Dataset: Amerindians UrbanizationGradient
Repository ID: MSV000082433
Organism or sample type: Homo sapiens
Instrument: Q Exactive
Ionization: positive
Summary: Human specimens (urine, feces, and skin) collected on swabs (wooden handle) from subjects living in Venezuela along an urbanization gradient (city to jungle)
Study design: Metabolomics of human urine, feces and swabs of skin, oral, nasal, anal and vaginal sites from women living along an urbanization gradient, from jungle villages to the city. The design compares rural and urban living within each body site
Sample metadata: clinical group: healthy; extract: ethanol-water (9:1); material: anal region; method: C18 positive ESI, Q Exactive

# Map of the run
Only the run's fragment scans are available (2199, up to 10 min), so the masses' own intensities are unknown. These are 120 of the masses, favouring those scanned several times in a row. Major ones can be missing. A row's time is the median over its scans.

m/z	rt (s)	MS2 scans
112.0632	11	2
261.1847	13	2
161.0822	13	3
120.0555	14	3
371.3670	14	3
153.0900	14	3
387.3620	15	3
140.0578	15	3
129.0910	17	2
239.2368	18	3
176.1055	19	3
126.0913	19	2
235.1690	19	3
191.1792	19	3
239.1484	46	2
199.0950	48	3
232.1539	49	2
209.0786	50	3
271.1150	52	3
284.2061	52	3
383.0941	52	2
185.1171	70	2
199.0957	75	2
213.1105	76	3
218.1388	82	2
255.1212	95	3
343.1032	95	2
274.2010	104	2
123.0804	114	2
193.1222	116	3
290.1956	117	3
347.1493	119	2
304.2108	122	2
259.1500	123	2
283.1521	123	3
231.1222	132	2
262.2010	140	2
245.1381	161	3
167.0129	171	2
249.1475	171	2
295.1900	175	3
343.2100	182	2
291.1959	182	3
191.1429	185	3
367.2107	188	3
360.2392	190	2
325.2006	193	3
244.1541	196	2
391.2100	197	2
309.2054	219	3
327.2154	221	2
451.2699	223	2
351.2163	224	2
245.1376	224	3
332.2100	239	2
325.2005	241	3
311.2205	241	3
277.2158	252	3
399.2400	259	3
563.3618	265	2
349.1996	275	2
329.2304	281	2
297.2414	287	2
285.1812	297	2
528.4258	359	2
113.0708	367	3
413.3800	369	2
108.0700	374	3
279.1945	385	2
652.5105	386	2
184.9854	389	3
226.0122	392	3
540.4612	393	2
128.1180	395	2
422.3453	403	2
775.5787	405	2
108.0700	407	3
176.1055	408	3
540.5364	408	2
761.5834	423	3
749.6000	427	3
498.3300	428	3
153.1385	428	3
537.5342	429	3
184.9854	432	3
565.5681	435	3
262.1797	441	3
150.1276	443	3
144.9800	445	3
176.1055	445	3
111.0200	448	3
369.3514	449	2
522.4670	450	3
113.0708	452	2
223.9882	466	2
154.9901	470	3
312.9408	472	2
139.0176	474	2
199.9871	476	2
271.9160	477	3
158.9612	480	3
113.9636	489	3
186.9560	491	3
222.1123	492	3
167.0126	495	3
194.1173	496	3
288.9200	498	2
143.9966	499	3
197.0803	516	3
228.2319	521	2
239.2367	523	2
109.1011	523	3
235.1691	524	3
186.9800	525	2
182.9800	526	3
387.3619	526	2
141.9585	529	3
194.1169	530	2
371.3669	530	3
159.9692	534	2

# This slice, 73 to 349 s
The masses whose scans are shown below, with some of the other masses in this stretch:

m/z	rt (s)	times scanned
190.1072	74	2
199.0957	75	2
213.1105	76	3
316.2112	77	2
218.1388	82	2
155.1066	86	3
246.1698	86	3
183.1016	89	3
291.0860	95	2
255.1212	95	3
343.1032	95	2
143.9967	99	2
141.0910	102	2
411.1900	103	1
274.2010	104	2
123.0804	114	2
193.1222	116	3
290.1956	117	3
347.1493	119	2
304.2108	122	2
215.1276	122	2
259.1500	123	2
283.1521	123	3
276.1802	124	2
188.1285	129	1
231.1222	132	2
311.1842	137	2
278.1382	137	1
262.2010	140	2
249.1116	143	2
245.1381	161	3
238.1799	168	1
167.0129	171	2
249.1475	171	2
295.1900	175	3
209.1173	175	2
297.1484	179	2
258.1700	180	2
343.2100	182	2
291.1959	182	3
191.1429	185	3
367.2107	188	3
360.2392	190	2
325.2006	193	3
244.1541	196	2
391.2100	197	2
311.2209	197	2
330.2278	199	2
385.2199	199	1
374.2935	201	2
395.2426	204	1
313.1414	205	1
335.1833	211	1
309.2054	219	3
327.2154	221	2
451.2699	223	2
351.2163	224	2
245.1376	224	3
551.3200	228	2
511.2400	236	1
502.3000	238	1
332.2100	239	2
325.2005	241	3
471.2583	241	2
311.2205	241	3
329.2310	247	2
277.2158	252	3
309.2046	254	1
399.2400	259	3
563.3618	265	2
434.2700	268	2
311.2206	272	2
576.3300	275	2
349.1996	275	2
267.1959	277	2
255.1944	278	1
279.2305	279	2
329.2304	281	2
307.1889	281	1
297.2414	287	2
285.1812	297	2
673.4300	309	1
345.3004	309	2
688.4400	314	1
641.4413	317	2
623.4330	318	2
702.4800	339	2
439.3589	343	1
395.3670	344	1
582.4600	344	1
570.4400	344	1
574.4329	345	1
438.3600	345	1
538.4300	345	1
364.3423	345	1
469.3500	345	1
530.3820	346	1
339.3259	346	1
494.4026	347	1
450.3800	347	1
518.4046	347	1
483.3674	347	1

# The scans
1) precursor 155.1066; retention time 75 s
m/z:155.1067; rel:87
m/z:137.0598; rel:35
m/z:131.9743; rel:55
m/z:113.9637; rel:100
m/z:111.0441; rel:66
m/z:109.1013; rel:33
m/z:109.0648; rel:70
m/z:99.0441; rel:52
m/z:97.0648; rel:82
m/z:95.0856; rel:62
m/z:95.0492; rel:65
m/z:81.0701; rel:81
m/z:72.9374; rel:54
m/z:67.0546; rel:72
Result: C9H15O2+; most likely C9H14O2 as [M+H]+. No structure assigned. Estimated probability 0.90.
Peak formulas, by exact mass: m/z 67.0546 C5H7+ loss of C4H8O2; m/z 81.0701 C6H9+ loss of C3H6O2; m/z 95.0492 C6H7O+ loss of C3H8O; m/z 95.0856 C7H11+ loss of C2H4O2; m/z 97.0648 C6H9O+ loss of C3H6O; m/z 99.0441 C5H7O2+ loss of C4H8; m/z 109.0648 C7H9O+ loss of C2H6O; m/z 109.1013 C8H13+ loss of CH2O2; m/z 111.0441 C6H7O2+ loss of C3H8; m/z 155.1067 C9H15O2+ (precursor)

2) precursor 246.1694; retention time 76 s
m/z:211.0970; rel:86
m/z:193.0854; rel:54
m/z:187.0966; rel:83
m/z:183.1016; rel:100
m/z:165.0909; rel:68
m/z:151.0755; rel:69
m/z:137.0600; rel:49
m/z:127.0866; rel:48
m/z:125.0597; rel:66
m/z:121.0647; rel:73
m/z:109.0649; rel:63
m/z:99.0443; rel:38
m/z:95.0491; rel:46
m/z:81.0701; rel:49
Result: Composition C12H24NO4+; not identified further. Estimated probability 0.96.
Peak formulas, by exact mass: m/z 81.0701 C6H9+; m/z 95.0491 C6H7O+; m/z 99.0443 C5H7O2+; m/z 109.0649 C7H9O+; m/z 121.0647 C8H9O+; m/z 125.0597 C7H9O2+; m/z 151.0755 C9H11O2+; m/z 165.0909 C10H13O2+; m/z 183.1016 C10H15O3+; m/z 187.0966 C9H15O4+ loss of C3H9N

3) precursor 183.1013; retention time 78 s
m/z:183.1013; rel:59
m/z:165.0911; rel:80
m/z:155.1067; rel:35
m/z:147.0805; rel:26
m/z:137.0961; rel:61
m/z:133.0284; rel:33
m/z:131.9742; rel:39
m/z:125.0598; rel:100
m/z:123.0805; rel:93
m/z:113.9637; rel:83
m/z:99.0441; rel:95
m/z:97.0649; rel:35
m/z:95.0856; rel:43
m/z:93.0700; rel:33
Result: Composition C10H15O3+; not identified further. Estimated probability 1.00.
Peak formulas, by exact mass: m/z 93.0700 C7H9+ loss of C3H6O3; m/z 95.0856 C7H11+ loss of C3H4O3; m/z 97.0649 C6H9O+ loss of C4H6O2; m/z 99.0441 C5H7O2+ loss of C5H8O; m/z 125.0598 C7H9O2+ loss of C3H6O; m/z 137.0961 C9H13O+ loss of CH2O2; m/z 147.0805 C10H11O+ loss of 2 H2O; m/z 155.1067 C9H15O2+ loss of CO; m/z 165.0911 C10H13O2+ loss of H2O; m/z 183.1013 C10H15O3+ (precursor)

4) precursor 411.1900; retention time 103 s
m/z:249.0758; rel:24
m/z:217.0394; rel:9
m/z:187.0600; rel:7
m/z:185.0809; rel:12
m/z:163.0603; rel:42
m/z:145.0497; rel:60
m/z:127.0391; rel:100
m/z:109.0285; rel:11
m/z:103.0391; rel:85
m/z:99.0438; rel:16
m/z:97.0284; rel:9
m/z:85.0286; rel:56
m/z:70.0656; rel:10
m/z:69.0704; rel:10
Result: By mass alone: 103.0391 C4H7O3+, 85.0286 C4H5O2+, 70.0656 C4H8N+, 69.0704 C5H9+. Formula candidates: C23H27N2O5+, score 0.17.

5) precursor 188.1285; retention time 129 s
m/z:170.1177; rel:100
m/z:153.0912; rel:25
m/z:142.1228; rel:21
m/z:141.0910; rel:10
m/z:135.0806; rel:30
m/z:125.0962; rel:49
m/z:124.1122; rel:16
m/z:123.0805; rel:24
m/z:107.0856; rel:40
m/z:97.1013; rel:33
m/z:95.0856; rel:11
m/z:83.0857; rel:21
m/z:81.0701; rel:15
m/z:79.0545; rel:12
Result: C9H18NO3+; most likely C9H17NO3 as [M+H]+. No structure assigned. Estimated probability 0.86.
Peak formulas, by exact mass: m/z 79.0545 C6H7+; m/z 81.0701 C6H9+; m/z 83.0857 C6H11+; m/z 95.0856 C7H11+ loss of C2H7NO3; m/z 97.1013 C7H13+ loss of C2H5NO3; m/z 107.0856 C8H11+; m/z 124.1122 C8H14N+ loss of CH2O2 + H2O; m/z 141.0910 C8H13O2+ loss of CH5NO; m/z 142.1228 C8H16NO+ loss of CH2O2; m/z 153.0912 C9H13O2+ loss of H2O + NH3; m/z 170.1177 C9H16NO2+ loss of H2O

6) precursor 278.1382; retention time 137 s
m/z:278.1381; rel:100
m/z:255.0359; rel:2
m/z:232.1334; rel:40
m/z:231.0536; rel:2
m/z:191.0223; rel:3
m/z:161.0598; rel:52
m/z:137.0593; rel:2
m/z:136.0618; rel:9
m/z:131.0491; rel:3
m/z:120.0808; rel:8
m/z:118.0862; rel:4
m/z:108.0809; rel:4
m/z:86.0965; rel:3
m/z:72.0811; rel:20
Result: C15H20NO4+; most likely C15H19NO4 as [M+H]+. No structure assigned. Estimated probability 0.96. Class: Carboxylic acids and derivatives.
Peak formulas, by exact mass: m/z 72.0811 C4H10N+; m/z 86.0965 C5H12N+; m/z 108.0809 C7H10N+; m/z 118.0862 C5H12NO2+; m/z 120.0808 C8H10N+; m/z 131.0491 C9H7O+; m/z 137.0593 C8H9O2+; m/z 161.0598 C10H9O2+; m/z 232.1334 C14H18NO2+ loss of CH2O2; m/z 278.1381 C15H20NO4+ (precursor)

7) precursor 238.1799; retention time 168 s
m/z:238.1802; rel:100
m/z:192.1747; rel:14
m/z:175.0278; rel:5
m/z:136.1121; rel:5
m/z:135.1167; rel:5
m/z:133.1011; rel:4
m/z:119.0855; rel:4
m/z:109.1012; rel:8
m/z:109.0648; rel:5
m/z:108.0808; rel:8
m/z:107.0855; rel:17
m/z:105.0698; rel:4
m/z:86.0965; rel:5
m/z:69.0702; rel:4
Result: C14H24NO2+; most likely C14H23NO2 as [M+H]+. No structure assigned. Estimated probability 0.95. Class: Carboxylic acids and derivatives.
Peak formulas, by exact mass: m/z 69.0702 C5H9+; m/z 86.0965 C5H12N+; m/z 105.0698 C8H9+; m/z 107.0855 C8H11+; m/z 108.0808 C7H10N+; m/z 109.0648 C7H9O+; m/z 109.1012 C8H13+; m/z 119.0855 C9H11+; m/z 135.1167 C10H15+; m/z 136.1121 C9H14N+; m/z 192.1747 C13H22N+ loss of CH2O2; m/z 238.1802 C14H24NO2+ (precursor)

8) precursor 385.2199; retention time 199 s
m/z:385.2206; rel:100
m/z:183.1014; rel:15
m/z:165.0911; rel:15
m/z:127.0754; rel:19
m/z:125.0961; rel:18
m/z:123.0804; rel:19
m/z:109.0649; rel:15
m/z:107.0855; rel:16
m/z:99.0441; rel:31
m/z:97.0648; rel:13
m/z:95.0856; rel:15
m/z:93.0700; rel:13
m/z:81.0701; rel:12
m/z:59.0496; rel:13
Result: Composition C20H33O7+; not identified further. This ion alone may not settle the call. Estimated probability 0.91.
Peak formulas, by exact mass: m/z 59.0496 C3H7O+; m/z 81.0701 C6H9+; m/z 93.0700 C7H9+; m/z 95.0856 C7H11+; m/z 97.0648 C6H9O+; m/z 99.0441 C5H7O2+; m/z 107.0855 C8H11+; m/z 109.0649 C7H9O+; m/z 127.0754 C7H11O2+; m/z 165.0911 C10H13O2+; m/z 183.1014 C10H15O3+; m/z 385.2206 C20H33O7+ (precursor)

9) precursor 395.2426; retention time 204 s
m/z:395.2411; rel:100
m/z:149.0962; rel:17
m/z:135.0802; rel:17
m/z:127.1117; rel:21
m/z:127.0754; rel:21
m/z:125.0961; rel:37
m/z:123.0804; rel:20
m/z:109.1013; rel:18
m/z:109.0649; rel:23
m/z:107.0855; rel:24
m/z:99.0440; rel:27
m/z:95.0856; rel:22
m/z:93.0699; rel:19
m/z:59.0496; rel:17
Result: Ion formula probably C22H35O6+. Estimated probability 0.67.
Peak formulas, by exact mass: m/z 59.0496 C3H7O+; m/z 93.0699 C7H9+; m/z 95.0856 C7H11+; m/z 99.0440 C5H7O2+; m/z 107.0855 C8H11+; m/z 109.0649 C7H9O+; m/z 109.1013 C8H13+; m/z 127.0754 C7H11O2+; m/z 127.1117 C8H15O+; m/z 149.0962 C10H13O+; m/z 395.2411 C22H35O6+ (precursor)

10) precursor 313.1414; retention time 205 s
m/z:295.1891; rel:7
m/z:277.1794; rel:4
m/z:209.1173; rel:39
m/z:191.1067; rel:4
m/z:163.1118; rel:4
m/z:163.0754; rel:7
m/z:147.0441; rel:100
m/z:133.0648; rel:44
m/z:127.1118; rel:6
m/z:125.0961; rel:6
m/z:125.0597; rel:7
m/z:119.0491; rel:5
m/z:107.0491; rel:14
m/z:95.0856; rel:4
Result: Ion formula probably C19H21O4+. The call may need more than this one scan. Estimated probability 0.55.
Peak formulas, by exact mass: m/z 95.0856 C7H11+; m/z 107.0491 C7H7O+; m/z 119.0491 C8H7O+; m/z 125.0597 C7H9O2+; m/z 127.1118 C8H15O+; m/z 133.0648 C9H9O+; m/z 147.0441 C9H7O2+; m/z 163.0754 C10H11O2+; m/z 163.1118 C11H15O+; m/z 191.1067 C12H15O2+; m/z 209.1173 C12H17O3+

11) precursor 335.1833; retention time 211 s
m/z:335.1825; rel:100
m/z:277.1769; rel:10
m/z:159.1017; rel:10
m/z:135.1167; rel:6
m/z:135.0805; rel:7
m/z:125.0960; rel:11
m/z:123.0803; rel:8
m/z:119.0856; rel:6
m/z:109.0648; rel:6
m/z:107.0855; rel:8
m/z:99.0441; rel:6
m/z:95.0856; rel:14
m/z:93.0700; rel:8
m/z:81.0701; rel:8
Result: Composition C17H28NaO5+; not identified further. This ion alone may not settle the call. Estimated probability 0.92.
Peak formulas, by exact mass: m/z 81.0701 C6H9+; m/z 93.0700 C7H9+; m/z 95.0856 C7H11+; m/z 99.0441 C5H7O2+; m/z 107.0855 C8H11+; m/z 109.0648 C7H9O+; m/z 119.0856 C9H11+; m/z 135.1167 C10H15+; m/z 159.1017 C8H15O3+; m/z 277.1769 C15H26NaO3+ loss of C2H2O2; m/z 335.1825 C17H28NaO5+ (precursor)

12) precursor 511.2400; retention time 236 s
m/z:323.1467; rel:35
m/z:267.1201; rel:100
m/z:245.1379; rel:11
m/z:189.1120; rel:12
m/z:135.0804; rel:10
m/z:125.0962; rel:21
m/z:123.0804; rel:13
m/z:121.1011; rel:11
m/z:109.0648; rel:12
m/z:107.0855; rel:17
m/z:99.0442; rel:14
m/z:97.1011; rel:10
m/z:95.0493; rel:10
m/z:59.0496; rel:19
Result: By mass alone: 107.0855 C8H11+, 97.1011 C7H13+, 95.0493 C6H7O+, 59.0496 C3H7O+.

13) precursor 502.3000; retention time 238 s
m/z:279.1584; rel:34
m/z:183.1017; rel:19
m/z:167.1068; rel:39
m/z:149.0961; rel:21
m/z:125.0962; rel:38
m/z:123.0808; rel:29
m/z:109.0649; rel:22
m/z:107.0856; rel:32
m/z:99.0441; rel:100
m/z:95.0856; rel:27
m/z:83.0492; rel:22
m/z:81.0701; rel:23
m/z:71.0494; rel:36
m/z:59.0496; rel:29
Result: Ion formula probably C25H44NO9+. This ion alone may not settle the call. Estimated probability 0.88.
Peak formulas, by exact mass: m/z 59.0496 C3H7O+; m/z 71.0494 C4H7O+; m/z 81.0701 C6H9+; m/z 83.0492 C5H7O+; m/z 95.0856 C7H11+; m/z 99.0441 C5H7O2+; m/z 107.0856 C8H11+; m/z 109.0649 C7H9O+; m/z 149.0961 C10H13O+; m/z 167.1068 C10H15O2+; m/z 183.1017 C10H15O3+; m/z 279.1584 C16H23O4+

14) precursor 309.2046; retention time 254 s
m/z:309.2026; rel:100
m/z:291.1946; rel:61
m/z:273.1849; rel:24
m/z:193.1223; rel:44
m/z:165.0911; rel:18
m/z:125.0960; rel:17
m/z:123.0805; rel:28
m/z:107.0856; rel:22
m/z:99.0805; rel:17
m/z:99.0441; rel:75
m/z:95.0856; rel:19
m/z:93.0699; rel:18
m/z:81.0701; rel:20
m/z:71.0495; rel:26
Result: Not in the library, but it fragments like FA 18:4;O offset by +15.9949 = +O. Formula C18H28O4, [M+H]+. The formula is firmer than the structure.
Peak formulas, by exact mass: m/z 71.0495 C4H7O+; m/z 81.0701 C6H9+; m/z 93.0699 C7H9+; m/z 95.0856 C7H11+; m/z 99.0441 C5H7O2+; m/z 99.0805 C6H11O+; m/z 107.0856 C8H11+; m/z 165.0911 C10H13O2+; m/z 193.1223 C12H17O2+; m/z 273.1849 C18H25O2+ loss of 2 H2O; m/z 291.1946 C18H27O3+ loss of H2O; m/z 309.2026 C18H29O4+ (precursor)

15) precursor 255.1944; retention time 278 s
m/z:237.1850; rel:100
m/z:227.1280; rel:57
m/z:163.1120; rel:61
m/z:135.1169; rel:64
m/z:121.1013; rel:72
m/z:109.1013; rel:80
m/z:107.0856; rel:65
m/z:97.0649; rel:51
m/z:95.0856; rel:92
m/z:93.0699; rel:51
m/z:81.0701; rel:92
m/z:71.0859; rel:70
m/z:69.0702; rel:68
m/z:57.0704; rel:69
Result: Composition C15H27O3+; not identified further. Estimated probability 1.00.
Peak formulas, by exact mass: m/z 57.0704 C4H9+; m/z 69.0702 C5H9+; m/z 71.0859 C5H11+; m/z 81.0701 C6H9+; m/z 93.0699 C7H9+; m/z 95.0856 C7H11+; m/z 97.0649 C6H9O+; m/z 107.0856 C8H11+; m/z 109.1013 C8H13+; m/z 135.1169 C10H15+; m/z 237.1850 C15H25O2+ loss of H2O

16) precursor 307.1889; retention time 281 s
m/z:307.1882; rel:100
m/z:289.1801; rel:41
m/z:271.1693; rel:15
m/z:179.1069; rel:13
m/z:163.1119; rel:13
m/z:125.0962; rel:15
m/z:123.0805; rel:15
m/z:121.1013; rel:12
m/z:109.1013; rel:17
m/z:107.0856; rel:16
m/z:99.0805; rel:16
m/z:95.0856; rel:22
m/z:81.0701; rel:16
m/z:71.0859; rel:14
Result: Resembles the [M+H-H2O]+ spectrum of FA 18:3;O2 (m/z 293.2111); the precursor differs by +O -H2. That gives C18H27O4+. Treat the relationship as a lead only.
Peak formulas, by exact mass: m/z 81.0701 C6H9+; m/z 95.0856 C7H11+; m/z 107.0856 C8H11+; m/z 109.1013 C8H13+; m/z 163.1119 C11H15O+; m/z 289.1801 C18H25O3+ loss of H2O; m/z 307.1882 C18H27O4+ (precursor)

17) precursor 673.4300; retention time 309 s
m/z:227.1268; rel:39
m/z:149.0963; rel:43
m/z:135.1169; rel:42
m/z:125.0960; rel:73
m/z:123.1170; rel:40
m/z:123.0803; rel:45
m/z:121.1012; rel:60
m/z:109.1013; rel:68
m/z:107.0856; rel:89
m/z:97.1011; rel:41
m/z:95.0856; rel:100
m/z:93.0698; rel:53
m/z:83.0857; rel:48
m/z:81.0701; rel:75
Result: By mass alone: 149.0963 C10H13O+, 135.1169 C10H15+, 123.1170 C9H15+, 109.1013 C8H13+, 107.0856 C8H11+, 97.1011 C7H13+, 95.0856 C7H11+, 93.0698 C7H9+, 83.0857 C6H11+, 81.0701 C6H9+. Formula candidates: C39H61O9+, score 0.50.

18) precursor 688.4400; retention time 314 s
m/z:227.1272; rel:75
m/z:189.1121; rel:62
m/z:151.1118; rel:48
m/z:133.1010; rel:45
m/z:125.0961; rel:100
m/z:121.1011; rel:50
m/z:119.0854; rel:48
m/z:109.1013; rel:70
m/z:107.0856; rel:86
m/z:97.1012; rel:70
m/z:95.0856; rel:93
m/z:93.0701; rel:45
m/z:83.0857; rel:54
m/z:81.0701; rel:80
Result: By mass alone: 119.0854 C9H11+, 109.1013 C8H13+, 107.0856 C8H11+, 97.1012 C7H13+, 95.0856 C7H11+, 93.0701 C7H9+, 83.0857 C6H11+, 81.0701 C6H9+. Formula candidates: C39H62NO9+, score 0.28.

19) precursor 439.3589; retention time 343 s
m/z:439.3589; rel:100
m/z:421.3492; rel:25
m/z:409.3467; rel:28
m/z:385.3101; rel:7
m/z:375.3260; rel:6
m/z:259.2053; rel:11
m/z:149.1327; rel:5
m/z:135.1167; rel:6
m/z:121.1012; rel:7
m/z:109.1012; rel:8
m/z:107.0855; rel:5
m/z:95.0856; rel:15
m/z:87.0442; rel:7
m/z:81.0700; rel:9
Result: Ion formula probably C30H47O2+. This scan alone may not settle the call. Estimated probability 0.73.
Peak formulas, by exact mass: m/z 81.0700 C6H9+; m/z 87.0442 C4H7O2+; m/z 95.0856 C7H11+; m/z 107.0855 C8H11+; m/z 109.1012 C8H13+; m/z 135.1167 C10H15+; m/z 149.1327 C11H17+; m/z 259.2053 C18H27O+; m/z 375.3260 C25H43O2+ loss of C5H4; m/z 385.3101 C26H41O2+ loss of C4H6; m/z 409.3467 C29H45O+ loss of CH2O; m/z 421.3492 C30H45O+ loss of H2O; m/z 439.3589 C30H47O2+ (precursor)

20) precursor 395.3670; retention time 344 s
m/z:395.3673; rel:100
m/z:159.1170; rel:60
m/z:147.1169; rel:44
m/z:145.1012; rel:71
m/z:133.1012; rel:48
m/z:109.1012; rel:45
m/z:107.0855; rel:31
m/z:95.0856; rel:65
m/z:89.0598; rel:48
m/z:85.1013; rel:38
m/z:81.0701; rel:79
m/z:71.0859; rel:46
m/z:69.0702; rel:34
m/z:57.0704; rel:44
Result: C29H47+; most likely C29H50O2 as [M+H-2H2O]+. No structure assigned. Estimated probability 0.86.
Peak formulas, by exact mass: m/z 57.0704 C4H9+; m/z 69.0702 C5H9+; m/z 71.0859 C5H11+; m/z 81.0701 C6H9+; m/z 85.1013 C6H13+; m/z 95.0856 C7H11+; m/z 107.0855 C8H11+; m/z 109.1012 C8H13+; m/z 145.1012 C11H13+; m/z 147.1169 C11H15+; m/z 159.1170 C12H15+; m/z 395.3673 C29H47+ (precursor)

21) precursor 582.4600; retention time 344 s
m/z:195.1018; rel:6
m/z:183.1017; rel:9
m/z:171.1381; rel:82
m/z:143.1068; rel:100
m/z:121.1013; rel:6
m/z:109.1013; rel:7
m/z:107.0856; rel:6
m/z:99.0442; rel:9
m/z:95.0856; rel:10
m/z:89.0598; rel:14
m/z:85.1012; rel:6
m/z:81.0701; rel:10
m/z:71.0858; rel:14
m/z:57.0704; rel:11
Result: Tentatively CCCCCCCCCCCCCCCC(=O)OCCOCCOCCOCCOCCOCCOCCO or a related isomer (C30H60O9, [M+NH4]+). This scan alone may not settle the call. Estimated probability 0.61.
Peak formulas, by exact mass: m/z 57.0704 C4H9+; m/z 71.0858 C5H11+; m/z 81.0701 C6H9+; m/z 85.1012 C6H13+; m/z 89.0598 C4H9O2+; m/z 95.0856 C7H11+; m/z 99.0442 C5H7O2+; m/z 107.0856 C8H11+; m/z 109.1013 C8H13+; m/z 143.1068 C8H15O2+; m/z 171.1381 C10H19O2+; m/z 183.1017 C10H15O3+; m/z 195.1018 C11H15O3+

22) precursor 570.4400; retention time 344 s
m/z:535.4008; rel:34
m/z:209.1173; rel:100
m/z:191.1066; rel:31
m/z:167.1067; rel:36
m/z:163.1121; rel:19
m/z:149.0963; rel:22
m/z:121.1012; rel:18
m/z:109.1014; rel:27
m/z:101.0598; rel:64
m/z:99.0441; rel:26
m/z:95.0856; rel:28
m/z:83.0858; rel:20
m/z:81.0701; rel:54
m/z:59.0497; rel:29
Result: By mass alone: 163.1121 C11H15O+, 109.1014 C8H13+, 95.0856 C7H11+, 83.0858 C6H11+, 81.0701 C6H9+, 59.0497 C3H7O+.

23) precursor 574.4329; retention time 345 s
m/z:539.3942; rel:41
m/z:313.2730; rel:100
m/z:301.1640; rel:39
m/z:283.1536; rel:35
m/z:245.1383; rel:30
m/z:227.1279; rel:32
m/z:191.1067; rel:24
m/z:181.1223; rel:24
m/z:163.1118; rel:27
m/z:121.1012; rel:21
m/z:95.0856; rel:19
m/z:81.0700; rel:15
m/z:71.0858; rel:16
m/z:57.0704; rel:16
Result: Ion formula probably C31H60NO8+.
Peak formulas, by exact mass: m/z 57.0704 C4H9+; m/z 71.0858 C5H11+; m/z 81.0700 C6H9+; m/z 95.0856 C7H11+; m/z 163.1118 C11H15O+; m/z 181.1223 C11H17O2+; m/z 191.1067 C12H15O2+; m/z 227.1279 C12H19O4+; m/z 245.1383 C12H21O5+; m/z 283.1536 C15H23O5+; m/z 301.1640 C15H25O6+; m/z 313.2730 C19H37O3+; m/z 539.3942 C31H55O7+ loss of H2O + NH3

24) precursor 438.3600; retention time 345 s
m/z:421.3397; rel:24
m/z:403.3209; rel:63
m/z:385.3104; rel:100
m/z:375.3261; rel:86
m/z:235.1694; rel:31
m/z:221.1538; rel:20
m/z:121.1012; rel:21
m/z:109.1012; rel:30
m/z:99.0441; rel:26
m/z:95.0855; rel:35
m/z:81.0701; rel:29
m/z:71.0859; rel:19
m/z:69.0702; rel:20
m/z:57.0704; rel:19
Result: C26H48NO4+; most likely C26H44O4 as [M+NH4]+. No structure assigned. This scan alone may not settle the call. Estimated probability 0.85.
Peak formulas, by exact mass: m/z 57.0704 C4H9+; m/z 69.0702 C5H9+; m/z 71.0859 C5H11+; m/z 81.0701 C6H9+; m/z 95.0855 C7H11+; m/z 99.0441 C5H7O2+; m/z 109.1012 C8H13+; m/z 221.1538 C14H21O2+; m/z 235.1694 C15H23O2+; m/z 375.3261 C25H43O2+ loss of CH5NO2; m/z 385.3104 C26H41O2+ loss of 2 H2O + NH3; m/z 403.3209 C26H43O3+ loss of H2O + NH3

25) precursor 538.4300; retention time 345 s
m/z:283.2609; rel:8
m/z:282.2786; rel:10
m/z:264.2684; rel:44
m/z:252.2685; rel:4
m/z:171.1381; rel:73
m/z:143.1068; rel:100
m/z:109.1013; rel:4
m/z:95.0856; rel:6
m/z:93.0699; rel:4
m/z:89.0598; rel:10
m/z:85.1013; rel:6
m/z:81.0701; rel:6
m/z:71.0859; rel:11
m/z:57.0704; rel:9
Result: Ion formula probably C28H60NO8+. This scan alone may not settle the call. Estimated probability 0.76.
Peak formulas, by exact mass: m/z 57.0704 C4H9+; m/z 71.0859 C5H11+; m/z 81.0701 C6H9+; m/z 85.1013 C6H13+; m/z 95.0856 C7H11+; m/z 143.1068 C8H15O2+; m/z 171.1381 C10H19O2+; m/z 252.2685 C17H34N+; m/z 264.2684 C18H34N+; m/z 282.2786 C18H36NO+

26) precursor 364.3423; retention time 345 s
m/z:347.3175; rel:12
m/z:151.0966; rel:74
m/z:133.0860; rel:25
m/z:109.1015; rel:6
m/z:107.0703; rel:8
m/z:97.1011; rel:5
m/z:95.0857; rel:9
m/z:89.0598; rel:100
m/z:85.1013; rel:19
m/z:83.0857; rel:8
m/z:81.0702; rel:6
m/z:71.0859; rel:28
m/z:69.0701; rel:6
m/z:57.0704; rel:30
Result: Tentatively 2-[2-(2-tetradecoxyethoxy)ethoxy]ethanol, CCCCCCCCCCCCCCOCCOCCOCCO or a related isomer (C20H42O4, [M+NH4]+). Estimated probability 0.63. Class: Organooxygen compounds.
Peak formulas, by exact mass: m/z 57.0704 C4H9+; m/z 69.0701 C5H9+; m/z 71.0859 C5H11+; m/z 81.0702 C6H9+; m/z 83.0857 C6H11+; m/z 85.1013 C6H13+; m/z 95.0857 C7H11+; m/z 97.1011 C7H13+; m/z 107.0703 C4H11O3+; m/z 109.1015 C8H13+; m/z 151.0966 C6H15O4+; m/z 347.3175 C20H43O4+ loss of NH3

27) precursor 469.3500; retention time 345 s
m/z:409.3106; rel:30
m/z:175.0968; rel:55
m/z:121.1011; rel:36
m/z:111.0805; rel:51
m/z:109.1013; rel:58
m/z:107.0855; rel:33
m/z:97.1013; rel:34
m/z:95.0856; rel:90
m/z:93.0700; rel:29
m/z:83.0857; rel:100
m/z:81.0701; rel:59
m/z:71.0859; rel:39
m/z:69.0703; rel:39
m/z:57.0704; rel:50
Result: Ion formula probably C27H49O6+. This scan alone may not settle the call. Estimated probability 0.83.
Peak formulas, by exact mass: m/z 57.0704 C4H9+; m/z 69.0703 C5H9+; m/z 71.0859 C5H11+; m/z 81.0701 C6H9+; m/z 83.0857 C6H11+; m/z 93.0700 C7H9+; m/z 95.0856 C7H11+; m/z 97.1013 C7H13+; m/z 107.0855 C8H11+; m/z 109.1013 C8H13+; m/z 111.0805 C7H11O+; m/z 175.0968 C8H15O4+

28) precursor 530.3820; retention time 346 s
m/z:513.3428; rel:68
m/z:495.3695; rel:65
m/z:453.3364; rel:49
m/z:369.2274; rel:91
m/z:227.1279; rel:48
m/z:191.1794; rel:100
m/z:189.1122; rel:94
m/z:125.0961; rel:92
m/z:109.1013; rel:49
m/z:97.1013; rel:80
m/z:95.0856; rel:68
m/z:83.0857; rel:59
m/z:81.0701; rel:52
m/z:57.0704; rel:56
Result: Composition C32H52NO5+; not identified further. This scan alone may not settle the call. Estimated probability 0.93.
Peak formulas, by exact mass: m/z 57.0704 C4H9+; m/z 81.0701 C6H9+; m/z 83.0857 C6H11+; m/z 95.0856 C7H11+; m/z 97.1013 C7H13+; m/z 109.1013 C8H13+; m/z 189.1122 C9H17O4+; m/z 191.1794 C14H23+; m/z 227.1279 C12H19O4+; m/z 453.3364 C30H45O3+ loss of C2H7NO2; m/z 495.3695 C32H49NO3+•

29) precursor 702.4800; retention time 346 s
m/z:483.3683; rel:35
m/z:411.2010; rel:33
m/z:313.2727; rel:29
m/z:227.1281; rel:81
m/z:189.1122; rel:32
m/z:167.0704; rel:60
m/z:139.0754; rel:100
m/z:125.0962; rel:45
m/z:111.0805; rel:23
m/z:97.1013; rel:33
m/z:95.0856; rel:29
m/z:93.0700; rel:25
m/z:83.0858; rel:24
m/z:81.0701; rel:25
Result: Ion formula probably C37H68NO11+.
Peak formulas, by exact mass: m/z 81.0701 C6H9+; m/z 83.0858 C6H11+; m/z 93.0700 C7H9+; m/z 95.0856 C7H11+; m/z 97.1013 C7H13+; m/z 111.0805 C7H11O+; m/z 139.0754 C8H11O2+; m/z 167.0704 C9H11O3+; m/z 189.1122 C9H17O4+; m/z 227.1281 C12H19O4+; m/z 313.2727 C19H37O3+; m/z 483.3683 C28H51O6+

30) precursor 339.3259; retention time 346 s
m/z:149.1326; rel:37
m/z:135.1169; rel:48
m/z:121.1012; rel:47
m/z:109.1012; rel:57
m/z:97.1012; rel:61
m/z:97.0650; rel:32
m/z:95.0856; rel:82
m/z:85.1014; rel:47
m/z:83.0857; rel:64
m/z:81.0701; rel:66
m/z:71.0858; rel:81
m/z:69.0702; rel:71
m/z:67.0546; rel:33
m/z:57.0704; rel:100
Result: C22H43O2+; most likely C22H44O3 as [M+H-H2O]+. No structure assigned. Estimated probability 0.83. Class: Fatty Acyls.
Peak formulas, by exact mass: m/z 57.0704 C4H9+; m/z 67.0546 C5H7+; m/z 69.0702 C5H9+; m/z 71.0858 C5H11+; m/z 81.0701 C6H9+; m/z 83.0857 C6H11+; m/z 85.1014 C6H13+; m/z 95.0856 C7H11+; m/z 97.0650 C6H9O+; m/z 97.1012 C7H13+; m/z 109.1012 C8H13+; m/z 135.1169 C10H15+; m/z 149.1326 C11H17+

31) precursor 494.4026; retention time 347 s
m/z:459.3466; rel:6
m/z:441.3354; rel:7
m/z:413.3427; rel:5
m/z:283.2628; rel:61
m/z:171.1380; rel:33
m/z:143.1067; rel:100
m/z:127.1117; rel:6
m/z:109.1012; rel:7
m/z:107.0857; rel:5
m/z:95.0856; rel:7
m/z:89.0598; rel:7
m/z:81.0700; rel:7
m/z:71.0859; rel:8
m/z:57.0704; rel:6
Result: Tentatively CCCCCCCCCCCCCCCC(=O)OCCOCCOCCOCCOCCO or a related isomer (C26H52O7, [M+NH4]+). Estimated probability 0.51. Class: Fatty Acyls.
Peak formulas, by exact mass: m/z 57.0704 C4H9+; m/z 71.0859 C5H11+; m/z 81.0700 C6H9+; m/z 95.0856 C7H11+; m/z 107.0857 C8H11+; m/z 109.1012 C8H13+; m/z 127.1117 C8H15O+; m/z 143.1067 C8H15O2+; m/z 171.1380 C10H19O2+

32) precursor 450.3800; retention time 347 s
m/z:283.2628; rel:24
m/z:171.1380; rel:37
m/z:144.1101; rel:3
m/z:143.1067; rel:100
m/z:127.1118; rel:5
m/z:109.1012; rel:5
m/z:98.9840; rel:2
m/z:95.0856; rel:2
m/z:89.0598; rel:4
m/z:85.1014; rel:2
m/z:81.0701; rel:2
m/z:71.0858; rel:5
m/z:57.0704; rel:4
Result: Ion formula probably C24H52NO6+. Estimated probability 0.59.
Peak formulas, by exact mass: m/z 71.0858 C5H11+; m/z 109.1012 C8H13+; m/z 127.1118 C8H15O+; m/z 143.1067 C8H15O2+; m/z 171.1380 C10H19O2+
Structure candidates for C24H48O6 [M+NH4]+, most likely first: 2-[2-[2-(2-decoxyethoxy)ethoxy]ethoxy]ethyl hexanoate, CCCCCCCCCCOCCOCCOCCOCCOC(=O)CCCCC: 38%; none of these: 62%

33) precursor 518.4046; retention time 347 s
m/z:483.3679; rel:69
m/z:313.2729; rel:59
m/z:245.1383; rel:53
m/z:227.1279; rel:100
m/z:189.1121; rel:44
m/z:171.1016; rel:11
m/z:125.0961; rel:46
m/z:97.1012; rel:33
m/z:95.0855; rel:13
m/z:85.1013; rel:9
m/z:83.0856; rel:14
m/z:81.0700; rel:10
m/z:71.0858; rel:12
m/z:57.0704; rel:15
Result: Ion formula probably C28H56NO7+.
Peak formulas, by exact mass: m/z 57.0704 C4H9+; m/z 71.0858 C5H11+; m/z 81.0700 C6H9+; m/z 83.0856 C6H11+; m/z 85.1013 C6H13+; m/z 95.0855 C7H11+; m/z 97.1012 C7H13+; m/z 171.1016 C9H15O3+; m/z 189.1121 C9H17O4+; m/z 227.1279 C12H19O4+; m/z 245.1383 C12H21O5+; m/z 313.2729 C19H37O3+; m/z 483.3679 C28H51O6+ loss of H2O + NH3

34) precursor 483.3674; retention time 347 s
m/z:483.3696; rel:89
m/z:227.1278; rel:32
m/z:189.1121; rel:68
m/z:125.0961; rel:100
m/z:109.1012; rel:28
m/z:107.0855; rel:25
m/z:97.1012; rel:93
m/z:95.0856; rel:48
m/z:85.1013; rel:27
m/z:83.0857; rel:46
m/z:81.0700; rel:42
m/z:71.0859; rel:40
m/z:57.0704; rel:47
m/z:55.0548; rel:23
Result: Ion formula probably C28H51O6+. Possibly formed in the source. Estimated probability 0.88.
Peak formulas, by exact mass: m/z 55.0548 C4H7+; m/z 57.0704 C4H9+; m/z 71.0859 C5H11+; m/z 81.0700 C6H9+; m/z 83.0857 C6H11+; m/z 85.1013 C6H13+; m/z 95.0856 C7H11+; m/z 97.1012 C7H13+; m/z 107.0855 C8H11+; m/z 109.1012 C8H13+; m/z 189.1121 C9H17O4+; m/z 227.1278 C12H19O4+; m/z 483.3696 C28H51O6+ (precursor)

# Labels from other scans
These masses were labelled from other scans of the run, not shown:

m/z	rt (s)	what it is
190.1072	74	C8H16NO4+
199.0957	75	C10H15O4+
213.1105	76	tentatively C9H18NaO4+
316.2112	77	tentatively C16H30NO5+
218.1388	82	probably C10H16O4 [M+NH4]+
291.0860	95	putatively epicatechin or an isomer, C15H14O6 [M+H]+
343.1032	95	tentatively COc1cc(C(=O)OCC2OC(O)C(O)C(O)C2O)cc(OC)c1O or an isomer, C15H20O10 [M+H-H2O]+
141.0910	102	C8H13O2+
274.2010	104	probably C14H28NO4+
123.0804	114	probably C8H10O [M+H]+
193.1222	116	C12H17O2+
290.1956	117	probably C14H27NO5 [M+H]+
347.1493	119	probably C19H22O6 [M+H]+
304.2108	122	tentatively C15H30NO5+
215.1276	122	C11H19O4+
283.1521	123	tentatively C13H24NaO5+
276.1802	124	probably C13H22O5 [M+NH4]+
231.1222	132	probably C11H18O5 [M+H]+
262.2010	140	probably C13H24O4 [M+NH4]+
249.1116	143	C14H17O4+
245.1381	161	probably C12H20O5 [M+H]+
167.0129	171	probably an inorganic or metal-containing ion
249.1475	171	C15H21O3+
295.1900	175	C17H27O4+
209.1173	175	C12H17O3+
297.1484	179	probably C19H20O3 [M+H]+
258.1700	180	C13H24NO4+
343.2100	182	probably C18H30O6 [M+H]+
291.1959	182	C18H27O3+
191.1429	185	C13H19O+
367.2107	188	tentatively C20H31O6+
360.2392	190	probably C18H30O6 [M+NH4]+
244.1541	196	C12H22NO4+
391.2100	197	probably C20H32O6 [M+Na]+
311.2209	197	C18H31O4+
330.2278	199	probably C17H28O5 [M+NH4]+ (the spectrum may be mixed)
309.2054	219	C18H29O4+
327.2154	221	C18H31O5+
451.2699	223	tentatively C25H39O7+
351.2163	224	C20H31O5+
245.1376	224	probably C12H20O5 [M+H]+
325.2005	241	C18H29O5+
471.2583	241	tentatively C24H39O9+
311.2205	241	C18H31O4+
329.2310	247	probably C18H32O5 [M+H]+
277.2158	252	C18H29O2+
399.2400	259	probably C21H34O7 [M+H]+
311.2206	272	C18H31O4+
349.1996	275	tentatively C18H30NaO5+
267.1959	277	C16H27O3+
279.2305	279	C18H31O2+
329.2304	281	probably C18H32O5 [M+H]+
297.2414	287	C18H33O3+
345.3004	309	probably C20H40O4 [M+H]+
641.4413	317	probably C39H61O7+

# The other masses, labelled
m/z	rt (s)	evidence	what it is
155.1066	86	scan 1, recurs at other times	probably C9H14O2 [M+H]+ (perhaps background, or a peak's tail)
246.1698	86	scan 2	C12H24NO4+
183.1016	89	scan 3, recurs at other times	C10H15O3+ (perhaps background, or a peak's tail)
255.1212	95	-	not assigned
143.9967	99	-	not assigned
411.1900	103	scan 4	not assigned
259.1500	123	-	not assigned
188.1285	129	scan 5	probably C9H17NO3 [M+H]+
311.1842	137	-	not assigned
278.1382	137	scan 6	probably C15H19NO4 [M+H]+
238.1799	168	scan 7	probably C14H23NO2 [M+H]+
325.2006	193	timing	probably [M+H-H2O]+ of the molecule that gives 360.2392 (C18H30O6)
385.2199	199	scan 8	probably C20H33O7+
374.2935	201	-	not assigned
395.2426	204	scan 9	tentatively C22H35O6+
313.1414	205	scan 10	tentatively C19H21O4+
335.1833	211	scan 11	probably C17H28NaO5+
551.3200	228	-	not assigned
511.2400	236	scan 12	not assigned
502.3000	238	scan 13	tentatively C25H44NO9+
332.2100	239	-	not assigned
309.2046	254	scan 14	probably C18H28O4 [M+H]+
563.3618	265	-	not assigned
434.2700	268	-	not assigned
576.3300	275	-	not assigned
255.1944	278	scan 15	C15H27O3+
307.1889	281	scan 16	C18H27O4+
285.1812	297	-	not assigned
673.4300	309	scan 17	not assigned
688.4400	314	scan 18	not assigned
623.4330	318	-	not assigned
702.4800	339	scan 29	tentatively C37H68NO11+
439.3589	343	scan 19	tentatively C30H47O2+
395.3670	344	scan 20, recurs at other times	probably C29H50O2 [M+H-2H2O]+ (perhaps background, or a peak's tail)
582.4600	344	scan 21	tentatively CCCCCCCCCCCCCCCC(=O)OCCOCCOCCOCCOCCOCCOCCO or an isomer, C30H60O9 [M+NH4]+, usually a lab contaminant
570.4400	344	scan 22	not assigned
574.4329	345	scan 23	tentatively C31H60NO8+
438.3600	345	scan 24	probably C26H44O4 [M+NH4]+
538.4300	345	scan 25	tentatively C28H60NO8+
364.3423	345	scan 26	tentatively 2-[2-(2-tetradecoxyethoxy)ethoxy]ethanol or an isomer, C20H42O4 [M+NH4]+, usually a lab contaminant
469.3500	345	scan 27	tentatively C27H49O6+
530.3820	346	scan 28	probably C32H52NO5+
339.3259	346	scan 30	probably C22H44O3 [M+H-H2O]+
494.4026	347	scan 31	tentatively CCCCCCCCCCCCCCCC(=O)OCCOCCOCCOCCOCCO or an isomer, C26H52O7 [M+NH4]+, usually a lab contaminant
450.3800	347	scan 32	tentatively C24H52NO6+
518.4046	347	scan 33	tentatively C28H56NO7+
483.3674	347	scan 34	tentatively C28H51O6+

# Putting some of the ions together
- At 190 s, 2 masses probably come from one molecule, C18H30O6: 360.2392 [M+NH4]+ and 325.2006 [M+H-H2O]+.